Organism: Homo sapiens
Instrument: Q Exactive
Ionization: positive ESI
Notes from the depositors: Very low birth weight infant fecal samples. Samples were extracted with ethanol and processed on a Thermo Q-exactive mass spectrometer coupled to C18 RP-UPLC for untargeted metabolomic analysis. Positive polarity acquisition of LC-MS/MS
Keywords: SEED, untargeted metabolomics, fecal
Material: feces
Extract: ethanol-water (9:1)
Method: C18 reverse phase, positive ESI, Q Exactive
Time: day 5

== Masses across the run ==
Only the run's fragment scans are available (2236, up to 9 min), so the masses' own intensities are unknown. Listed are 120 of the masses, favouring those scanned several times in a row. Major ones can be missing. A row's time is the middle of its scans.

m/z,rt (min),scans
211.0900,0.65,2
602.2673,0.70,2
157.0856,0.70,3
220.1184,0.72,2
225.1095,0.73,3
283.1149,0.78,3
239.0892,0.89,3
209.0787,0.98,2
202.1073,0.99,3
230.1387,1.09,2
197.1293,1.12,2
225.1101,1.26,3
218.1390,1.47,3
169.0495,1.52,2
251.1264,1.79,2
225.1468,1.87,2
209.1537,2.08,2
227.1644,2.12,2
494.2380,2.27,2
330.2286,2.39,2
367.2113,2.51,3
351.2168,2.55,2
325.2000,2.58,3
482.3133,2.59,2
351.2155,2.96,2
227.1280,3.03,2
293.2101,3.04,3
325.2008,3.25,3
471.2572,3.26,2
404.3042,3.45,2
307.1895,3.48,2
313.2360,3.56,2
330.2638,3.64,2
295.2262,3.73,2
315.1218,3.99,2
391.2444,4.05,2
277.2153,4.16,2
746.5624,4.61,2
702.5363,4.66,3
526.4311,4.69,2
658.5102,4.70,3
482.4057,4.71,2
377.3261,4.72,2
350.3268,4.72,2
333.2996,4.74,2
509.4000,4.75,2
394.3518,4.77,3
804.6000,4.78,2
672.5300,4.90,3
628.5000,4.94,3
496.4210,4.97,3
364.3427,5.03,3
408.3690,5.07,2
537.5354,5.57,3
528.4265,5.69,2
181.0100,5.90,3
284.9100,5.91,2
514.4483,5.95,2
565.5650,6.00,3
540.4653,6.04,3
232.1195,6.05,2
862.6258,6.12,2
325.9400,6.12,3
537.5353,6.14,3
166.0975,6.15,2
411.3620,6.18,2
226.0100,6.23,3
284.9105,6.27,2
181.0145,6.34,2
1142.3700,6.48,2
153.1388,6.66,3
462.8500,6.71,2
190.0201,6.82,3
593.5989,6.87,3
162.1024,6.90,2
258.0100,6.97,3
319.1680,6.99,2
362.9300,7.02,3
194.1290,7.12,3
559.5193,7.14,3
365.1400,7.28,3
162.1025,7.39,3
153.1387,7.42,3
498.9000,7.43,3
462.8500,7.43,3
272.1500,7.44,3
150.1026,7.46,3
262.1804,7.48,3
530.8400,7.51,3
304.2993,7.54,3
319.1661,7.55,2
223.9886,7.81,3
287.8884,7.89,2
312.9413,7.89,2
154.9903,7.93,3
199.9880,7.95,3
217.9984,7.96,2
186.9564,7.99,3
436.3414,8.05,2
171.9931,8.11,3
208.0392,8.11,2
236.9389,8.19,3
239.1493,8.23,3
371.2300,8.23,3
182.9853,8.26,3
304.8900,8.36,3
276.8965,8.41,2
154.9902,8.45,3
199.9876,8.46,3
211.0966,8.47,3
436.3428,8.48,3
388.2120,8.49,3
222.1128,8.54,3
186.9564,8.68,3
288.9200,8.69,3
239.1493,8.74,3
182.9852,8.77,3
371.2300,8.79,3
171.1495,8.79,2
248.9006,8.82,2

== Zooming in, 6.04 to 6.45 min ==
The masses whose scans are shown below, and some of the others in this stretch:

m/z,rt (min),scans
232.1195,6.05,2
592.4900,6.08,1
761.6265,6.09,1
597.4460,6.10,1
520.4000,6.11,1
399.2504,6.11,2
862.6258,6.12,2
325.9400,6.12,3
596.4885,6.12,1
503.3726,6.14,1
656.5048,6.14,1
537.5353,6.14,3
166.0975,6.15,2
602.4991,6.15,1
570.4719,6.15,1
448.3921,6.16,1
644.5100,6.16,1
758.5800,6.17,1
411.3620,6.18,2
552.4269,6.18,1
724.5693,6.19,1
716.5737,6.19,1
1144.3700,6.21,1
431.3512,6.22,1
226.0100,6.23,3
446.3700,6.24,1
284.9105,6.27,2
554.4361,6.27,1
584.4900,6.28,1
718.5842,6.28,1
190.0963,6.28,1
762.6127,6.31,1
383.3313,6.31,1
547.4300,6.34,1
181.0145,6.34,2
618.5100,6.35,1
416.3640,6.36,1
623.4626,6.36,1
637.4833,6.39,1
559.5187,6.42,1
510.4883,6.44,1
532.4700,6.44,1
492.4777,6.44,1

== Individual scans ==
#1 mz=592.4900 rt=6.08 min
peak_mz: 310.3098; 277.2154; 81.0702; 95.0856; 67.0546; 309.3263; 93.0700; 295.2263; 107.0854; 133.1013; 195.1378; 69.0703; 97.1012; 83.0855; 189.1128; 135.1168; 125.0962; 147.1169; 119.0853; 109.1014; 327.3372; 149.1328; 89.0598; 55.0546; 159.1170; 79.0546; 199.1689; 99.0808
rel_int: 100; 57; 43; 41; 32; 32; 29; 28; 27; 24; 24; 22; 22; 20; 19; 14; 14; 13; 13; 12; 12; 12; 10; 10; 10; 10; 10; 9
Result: Best ion formula, uncertain: C36H66NO5+. Confidence 0.51.
Peak assignments: 55.0546 C4H7+; 67.0546 C5H7+; 69.0703 C5H9+; 79.0546 C6H7+; 81.0702 C6H9+; 83.0855 C6H11+; 93.0700 C7H9+; 95.0856 C7H11+; 97.1012 C7H13+; 99.0808 C6H11O+; 107.0854 C8H11+; 109.1014 C8H13+; 119.0853 C9H11+; 125.0962 C8H13O+; 133.1013 C10H13+; 135.1168 C10H15+; 147.1169 C11H15+; 149.1328 C11H17+; 159.1170 C12H15+; 189.1128 C9H17O4+; 195.1378 C12H19O2+; 199.1689 C12H23O2+; 277.2154 C18H29O2+; 295.2263 C18H31O3+; 310.3098 C20H40NO+

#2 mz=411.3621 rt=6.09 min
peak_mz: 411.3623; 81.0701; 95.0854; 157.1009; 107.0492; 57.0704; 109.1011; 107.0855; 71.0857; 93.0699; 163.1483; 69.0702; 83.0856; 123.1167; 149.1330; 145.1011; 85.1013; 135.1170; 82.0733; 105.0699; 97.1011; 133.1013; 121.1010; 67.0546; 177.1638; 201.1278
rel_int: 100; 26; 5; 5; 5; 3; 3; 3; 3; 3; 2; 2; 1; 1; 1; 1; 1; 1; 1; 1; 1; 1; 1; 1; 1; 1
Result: Ion C29H47O+, likely [M+H]+ of C29H46O; structure open. Confidence 0.81. Class: Steroids and steroid derivatives.
Peak assignments: 57.0704 C4H9+; 69.0702 C5H9+; 71.0857 C5H11+; 81.0701 C6H9+; 83.0856 C6H11+; 85.1013 C6H13+; 93.0699 C7H9+; 95.0854 C7H11+; 105.0699 C8H9+; 107.0492 C7H7O+; 107.0855 C8H11+; 109.1011 C8H13+; 123.1167 C9H15+; 135.1170 C10H15+; 145.1011 C11H13+; 149.1330 C11H17+; 157.1009 C12H13+; 163.1483 C12H19+; 411.3623 C29H47O+ precursor
Possible structures (probability): Stigmasta-3,5-dien-7-one, CCC(CCC(C)C1CCC2C3C(=O)C=C4C=CCCC4(C)C3CCC12C)C(C)C as [M+H]+, p=0.32; CCC(CCC(C)C1CCC2C3C(=O)C=C4CC(O)CCC4(C)C3CCC12C)C(C)C as [M+H-H2O]+, p=0.06; Stigmasta-4,6-dien-3-one, CCC(CCC(C)C1CCC2C3C=CC4=CC(=O)CCC4(C)C3CCC12C)C(C)C as [M+H]+, p=0.04; something else, p=0.58

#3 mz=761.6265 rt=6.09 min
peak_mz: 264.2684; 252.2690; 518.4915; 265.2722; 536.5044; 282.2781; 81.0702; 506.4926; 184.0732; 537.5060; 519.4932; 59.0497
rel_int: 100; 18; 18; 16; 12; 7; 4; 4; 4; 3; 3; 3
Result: A weak lead: HexCer 36:1;O3, C42H81NO9, [M+NH4]+. Confidence 0.53.
Peak assignments: 81.0702 C6H9+; 252.2690 C17H34N+; 264.2684 C18H34N+; 282.2781 C18H36NO+; 536.5044 C34H66NO3+

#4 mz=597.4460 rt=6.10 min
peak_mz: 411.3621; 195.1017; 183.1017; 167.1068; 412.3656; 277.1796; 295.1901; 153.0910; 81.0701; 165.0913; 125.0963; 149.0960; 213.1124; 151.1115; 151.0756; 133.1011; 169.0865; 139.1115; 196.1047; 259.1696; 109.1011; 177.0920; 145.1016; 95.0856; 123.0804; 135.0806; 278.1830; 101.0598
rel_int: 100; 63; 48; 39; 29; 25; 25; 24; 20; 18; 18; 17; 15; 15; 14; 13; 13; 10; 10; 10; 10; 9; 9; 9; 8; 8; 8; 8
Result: Low-mass fragments fit 145.1016 C11H13+, 133.1011 C10H13+, 109.1011 C8H13+, 95.0856 C7H11+, 81.0701 C6H9+. No confident formula. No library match.

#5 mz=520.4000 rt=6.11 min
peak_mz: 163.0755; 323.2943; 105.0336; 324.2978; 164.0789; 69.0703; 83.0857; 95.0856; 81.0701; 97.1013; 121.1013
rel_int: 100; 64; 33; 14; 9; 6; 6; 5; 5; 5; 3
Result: Ion C31H54NO5+, likely [M+NH4]+ of C31H50O5; structure open. Confidence 0.76.
Peak assignments: 69.0703 C5H9+; 81.0701 C6H9+; 83.0857 C6H11+; 95.0856 C7H11+; 97.1013 C7H13+; 105.0336 C7H5O+; 163.0755 C10H11O2+; 323.2943 C21H39O2+
Possible structures for C31H50O5 [M+NH4]+ (probability): CCCCCCCCC=CCCCCCCCC(=O)OCC(C)OCC(C)OC(=O)c1ccccc1 (in silico), p=0.09; CCCCCCCCC=CCCCCCCCC(=O)OC(C)COC(C)COC(=O)c1ccccc1 (in silico), p=0.06; something else, p=0.85

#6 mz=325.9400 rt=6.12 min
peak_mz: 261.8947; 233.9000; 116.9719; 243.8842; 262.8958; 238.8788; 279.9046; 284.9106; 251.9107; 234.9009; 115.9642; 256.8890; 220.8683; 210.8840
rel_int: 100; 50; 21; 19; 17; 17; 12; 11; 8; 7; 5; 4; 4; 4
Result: Likely inorganic or metal-containing ion. Confidence 0.80.

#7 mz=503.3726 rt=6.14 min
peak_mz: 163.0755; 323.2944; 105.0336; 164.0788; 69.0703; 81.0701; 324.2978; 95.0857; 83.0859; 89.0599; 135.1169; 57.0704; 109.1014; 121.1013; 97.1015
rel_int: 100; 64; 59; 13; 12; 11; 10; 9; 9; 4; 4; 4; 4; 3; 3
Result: Comes out with scan 5, and together they fit one molecule, C31H50O5, as [M+NH4]+ there and [M+H]+ here. From this scan alone: Tentative formulas, best first: C31H51O5+, score 0.67. Under C31H51O5+: assigned ions: 323.2944 C21H39O2+, 163.0755 C10H11O2+, 135.1169 C10H15+, 105.0336 C7H5O+, 95.0857 C7H11+, 83.0859 C6H11+, 81.0701 C6H9+, 69.0703 C5H9+. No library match.

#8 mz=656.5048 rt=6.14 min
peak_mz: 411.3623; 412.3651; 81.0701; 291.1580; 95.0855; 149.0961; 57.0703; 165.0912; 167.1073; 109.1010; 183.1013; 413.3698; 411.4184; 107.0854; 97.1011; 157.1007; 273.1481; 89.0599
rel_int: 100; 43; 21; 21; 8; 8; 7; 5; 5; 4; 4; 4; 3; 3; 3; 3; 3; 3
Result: Best ion formula, uncertain: C37H70NO8+. A better scan would help confirm this. Much of the strong signal is not assigned to this ion.

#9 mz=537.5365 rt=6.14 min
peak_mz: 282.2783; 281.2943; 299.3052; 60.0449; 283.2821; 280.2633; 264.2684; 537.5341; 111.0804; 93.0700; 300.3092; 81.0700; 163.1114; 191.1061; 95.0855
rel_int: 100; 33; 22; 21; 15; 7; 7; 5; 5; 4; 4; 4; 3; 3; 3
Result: Tentatively N-[2-(hexadecanoylamino)ethyl]hexadecanamide, CCCCCCCCCCCCCCCC(=O)NCCNC(=O)CCCCCCCCCCCCCCC or a related isomer (C34H68N2O2, [M+H]+). Confidence 0.65.
Peak assignments: 60.0449 C2H6NO+; 93.0700 C7H9+; 111.0804 C7H11O+; 264.2684 C18H34N+; 280.2633 C18H34NO+; 281.2943 C18H37N2+; 282.2783 C18H36NO+; 299.3052 C18H39N2O+; 537.5341 C34H69N2O2+ precursor

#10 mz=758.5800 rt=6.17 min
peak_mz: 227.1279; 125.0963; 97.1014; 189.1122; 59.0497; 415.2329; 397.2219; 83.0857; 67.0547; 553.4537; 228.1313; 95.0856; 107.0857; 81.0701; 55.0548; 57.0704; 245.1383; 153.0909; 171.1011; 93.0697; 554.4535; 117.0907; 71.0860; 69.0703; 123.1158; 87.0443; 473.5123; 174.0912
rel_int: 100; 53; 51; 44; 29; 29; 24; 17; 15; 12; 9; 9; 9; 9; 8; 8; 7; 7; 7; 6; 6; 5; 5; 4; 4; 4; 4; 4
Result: Ion C42H80NO10+, likely [M+NH4]+ of C42H76O10; structure open. Confidence 0.77.
Peak assignments: 55.0548 C4H7+; 57.0704 C4H9+; 59.0497 C3H7O+; 67.0547 C5H7+; 69.0703 C5H9+; 71.0860 C5H11+; 81.0701 C6H9+; 83.0857 C6H11+; 93.0697 C7H9+; 95.0856 C7H11+; 97.1014 C7H13+; 107.0857 C8H11+; 117.0907 C6H13O2+; 125.0963 C8H13O+; 153.0909 C9H13O2+; 171.1011 C9H15O3+; 189.1122 C9H17O4+; 227.1279 C12H19O4+; 245.1383 C12H21O5+; 397.2219 C21H33O7+; 415.2329 C21H35O8+

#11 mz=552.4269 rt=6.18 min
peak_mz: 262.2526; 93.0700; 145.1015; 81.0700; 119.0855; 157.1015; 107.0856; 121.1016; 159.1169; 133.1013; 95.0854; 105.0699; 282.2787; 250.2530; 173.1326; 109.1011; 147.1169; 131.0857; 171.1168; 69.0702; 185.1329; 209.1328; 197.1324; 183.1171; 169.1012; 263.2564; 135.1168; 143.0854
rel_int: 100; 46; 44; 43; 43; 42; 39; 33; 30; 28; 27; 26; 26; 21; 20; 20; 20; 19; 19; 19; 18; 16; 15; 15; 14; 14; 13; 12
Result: Tentative formulas, best first: C32H58NO6+, score 0.70. Top candidate: [M+NH4]+ of C32H54O6. Under C32H58NO6+: fragments: 282.2787 C18H36NO+, 262.2526 C18H32N+, 250.2530 C17H32N+, 209.1328 C16H17+, 197.1324 C15H17+, 185.1329 C14H17+, 183.1171 C14H15+, 173.1326 C13H17+, 171.1168 C13H15+, 169.1012 C13H13+, 159.1169 C12H15+, 157.1015 C12H13+, 147.1169 C11H15+, 145.1015 C11H13+, 143.0854 C11H11+, 135.1168 C10H15+, 133.1013 C10H13+, 131.0857 C10H11+, 121.1016 C9H13+, 119.0855 C9H11+, 109.1011 C8H13+, 107.0856 C8H11+, 105.0699 C8H9+, 95.0854 C7H11+, 93.0700 C7H9+, 81.0700 C6H9+, 69.0702 C5H9+. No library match.

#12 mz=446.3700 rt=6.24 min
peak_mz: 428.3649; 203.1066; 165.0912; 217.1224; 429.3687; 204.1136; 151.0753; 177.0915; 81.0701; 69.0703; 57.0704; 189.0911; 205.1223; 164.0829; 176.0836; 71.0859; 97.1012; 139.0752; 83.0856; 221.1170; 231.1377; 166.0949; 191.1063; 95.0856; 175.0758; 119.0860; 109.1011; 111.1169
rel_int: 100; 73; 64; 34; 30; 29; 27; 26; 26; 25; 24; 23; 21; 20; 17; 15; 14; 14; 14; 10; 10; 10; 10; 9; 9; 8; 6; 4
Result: Low-mass fragments fit 119.0860 C9H11+, 109.1011 C8H13+, 97.1012 C7H13+, 95.0856 C7H11+, 83.0856 C6H11+, 81.0701 C6H9+, 71.0859 C5H11+, 69.0703 C5H9+, 57.0704 C4H9+. No confident formula. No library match.

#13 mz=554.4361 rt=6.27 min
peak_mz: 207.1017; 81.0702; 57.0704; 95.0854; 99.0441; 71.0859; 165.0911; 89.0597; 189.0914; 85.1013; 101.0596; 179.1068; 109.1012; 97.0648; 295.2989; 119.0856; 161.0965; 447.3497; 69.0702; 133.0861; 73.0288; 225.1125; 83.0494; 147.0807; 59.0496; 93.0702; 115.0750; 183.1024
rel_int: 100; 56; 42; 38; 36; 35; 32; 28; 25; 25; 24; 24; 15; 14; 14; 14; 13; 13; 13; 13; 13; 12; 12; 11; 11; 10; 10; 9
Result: Low-mass fragments fit 119.0856 C9H11+, 109.1012 C8H13+, 95.0854 C7H11+, 93.0702 C7H9+, 89.0597 C4H9O2+, 85.1013 C6H13+, 81.0702 C6H9+, 73.0288 C3H5O2+, 71.0859 C5H11+, 69.0702 C5H9+, 59.0496 C3H7O+, 57.0704 C4H9+. No confident formula. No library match.

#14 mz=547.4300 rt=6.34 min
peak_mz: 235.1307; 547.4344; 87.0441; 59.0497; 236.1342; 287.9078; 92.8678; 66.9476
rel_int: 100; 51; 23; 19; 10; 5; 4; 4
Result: Low-mass fragments fit 87.0441 C4H7O2+, 59.0497 C3H7O+. No confident formula. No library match.

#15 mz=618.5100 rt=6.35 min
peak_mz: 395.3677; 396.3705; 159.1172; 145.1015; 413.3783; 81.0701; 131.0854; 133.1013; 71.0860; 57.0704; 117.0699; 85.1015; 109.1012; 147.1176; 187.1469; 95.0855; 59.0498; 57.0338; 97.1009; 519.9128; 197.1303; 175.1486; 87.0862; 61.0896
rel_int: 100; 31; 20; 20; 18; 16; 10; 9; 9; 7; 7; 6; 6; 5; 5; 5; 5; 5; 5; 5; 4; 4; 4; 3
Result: Ion C38H68NO5+, likely [M+NH4]+ of C38H64O5; structure open. Confidence 0.74.
Peak assignments: 57.0338 C3H5O+; 57.0704 C4H9+; 59.0498 C3H7O+; 71.0860 C5H11+; 81.0701 C6H9+; 85.1015 C6H13+; 95.0855 C7H11+; 97.1009 C7H13+; 109.1012 C8H13+; 117.0699 C9H9+; 131.0854 C10H11+; 133.1013 C10H13+; 145.1015 C11H13+; 147.1176 C11H15+; 159.1172 C12H15+; 175.1486 C13H19+; 395.3677 C29H47+; 413.3783 C29H49O+

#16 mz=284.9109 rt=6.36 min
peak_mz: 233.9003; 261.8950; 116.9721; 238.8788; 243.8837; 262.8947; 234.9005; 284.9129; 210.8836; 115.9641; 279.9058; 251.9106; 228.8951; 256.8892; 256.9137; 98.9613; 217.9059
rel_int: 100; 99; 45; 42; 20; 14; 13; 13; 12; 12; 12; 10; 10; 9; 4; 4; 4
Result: Likely inorganic or metal-containing ion. Confidence 0.80.

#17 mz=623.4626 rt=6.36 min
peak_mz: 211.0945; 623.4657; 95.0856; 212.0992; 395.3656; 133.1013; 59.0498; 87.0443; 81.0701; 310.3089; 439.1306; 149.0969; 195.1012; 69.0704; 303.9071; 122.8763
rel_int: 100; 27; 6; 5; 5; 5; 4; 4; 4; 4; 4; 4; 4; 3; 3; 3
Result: Appears at about the same time as scan 15, and together they fit one molecule, C38H64O5, as [M+NH4]+ there and [M+Na]+ here. The ion is then C38H64NaO5+.
Peak assignments: 59.0498 C3H7O+; 95.0856 C7H11+; 133.1013 C10H13+; 211.0945 C9H16NaO4+; 623.4657 C38H64NaO5+ precursor

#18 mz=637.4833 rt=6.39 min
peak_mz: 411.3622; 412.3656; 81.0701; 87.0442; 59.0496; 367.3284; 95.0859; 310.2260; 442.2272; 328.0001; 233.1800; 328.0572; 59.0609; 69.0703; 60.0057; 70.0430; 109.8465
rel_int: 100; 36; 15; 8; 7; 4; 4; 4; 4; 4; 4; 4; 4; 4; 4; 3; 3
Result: Low-mass fragments fit 87.0442 C4H7O2+, 81.0701 C6H9+, 59.0496 C3H7O+. No confident formula. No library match.

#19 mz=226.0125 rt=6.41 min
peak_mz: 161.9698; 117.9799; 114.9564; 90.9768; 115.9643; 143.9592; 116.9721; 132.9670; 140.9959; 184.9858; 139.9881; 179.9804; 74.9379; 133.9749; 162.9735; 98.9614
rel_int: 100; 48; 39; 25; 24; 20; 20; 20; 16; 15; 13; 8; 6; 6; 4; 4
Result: Likely inorganic or metal-containing ion. Confidence 0.80.

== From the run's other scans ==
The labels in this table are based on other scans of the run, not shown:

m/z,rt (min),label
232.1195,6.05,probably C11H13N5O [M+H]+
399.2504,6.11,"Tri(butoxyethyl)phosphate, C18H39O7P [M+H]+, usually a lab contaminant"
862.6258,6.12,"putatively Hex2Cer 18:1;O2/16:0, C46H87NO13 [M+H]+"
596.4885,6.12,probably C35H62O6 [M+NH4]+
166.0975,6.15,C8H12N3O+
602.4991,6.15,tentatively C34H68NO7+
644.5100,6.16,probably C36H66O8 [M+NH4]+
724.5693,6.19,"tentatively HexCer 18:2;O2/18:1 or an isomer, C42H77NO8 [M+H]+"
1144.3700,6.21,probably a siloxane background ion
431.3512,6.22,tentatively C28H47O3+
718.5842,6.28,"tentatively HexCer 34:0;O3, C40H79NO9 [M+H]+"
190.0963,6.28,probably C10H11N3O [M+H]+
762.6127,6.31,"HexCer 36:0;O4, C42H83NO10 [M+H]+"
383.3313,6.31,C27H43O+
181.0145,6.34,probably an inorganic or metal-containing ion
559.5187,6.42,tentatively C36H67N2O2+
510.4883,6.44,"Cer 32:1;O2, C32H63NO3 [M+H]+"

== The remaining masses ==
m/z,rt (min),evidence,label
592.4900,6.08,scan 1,tentatively C36H66NO5+
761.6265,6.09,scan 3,"tentatively HexCer 36:1;O3, C42H81NO9 [M+NH4]+"
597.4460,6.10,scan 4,no label
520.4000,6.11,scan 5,probably C31H50O5 [M+NH4]+
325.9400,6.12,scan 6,probably an inorganic or metal-containing ion
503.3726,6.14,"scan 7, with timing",probably [M+H]+ of the molecule that gives 520.4000 (C31H50O5)
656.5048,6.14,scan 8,tentatively C37H70NO8+ (the spectrum may be mixed)
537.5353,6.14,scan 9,"tentatively N-[2-(hexadecanoylamino)ethyl]hexadecanamide or an isomer, C34H68N2O2 [M+H]+, usually a lab contaminant"
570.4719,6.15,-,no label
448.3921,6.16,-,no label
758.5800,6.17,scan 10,probably C42H76O10 [M+NH4]+
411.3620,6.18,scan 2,probably C29H46O [M+H]+
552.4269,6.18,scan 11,no label
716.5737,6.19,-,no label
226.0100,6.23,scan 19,probably an inorganic or metal-containing ion
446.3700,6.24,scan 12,no label
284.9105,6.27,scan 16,probably an inorganic or metal-containing ion
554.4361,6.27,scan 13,no label
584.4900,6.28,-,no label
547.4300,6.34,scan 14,no label
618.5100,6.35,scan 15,probably C38H64O5 [M+NH4]+
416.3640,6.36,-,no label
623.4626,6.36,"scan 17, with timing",probably [M+Na]+ of the molecule that gives 618.5100 (C38H64O5)
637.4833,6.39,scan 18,no label
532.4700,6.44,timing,probably [M+Na]+ of the molecule that gives 510.4883 (Cer 32:1;O2)
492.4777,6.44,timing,probably [M+H-H2O]+ of the molecule that gives 510.4883 (Cer 32:1;O2)

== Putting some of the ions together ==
- At 6.11 min, 2 masses probably come from one molecule, C31H50O5: 520.4000 [M+NH4]+ and 503.3726 [M+H]+.
- At 6.35 min, 2 masses probably come from one molecule, C38H64O5: 618.5100 [M+NH4]+ and 623.4626 [M+Na]+.
- At 6.44 min, 3 masses probably come from one molecule, Cer 32:1;O2 (C32H63NO3): 510.4883 [M+H]+, 532.4700 [M+Na]+ and 492.4777 [M+H-H2O]+.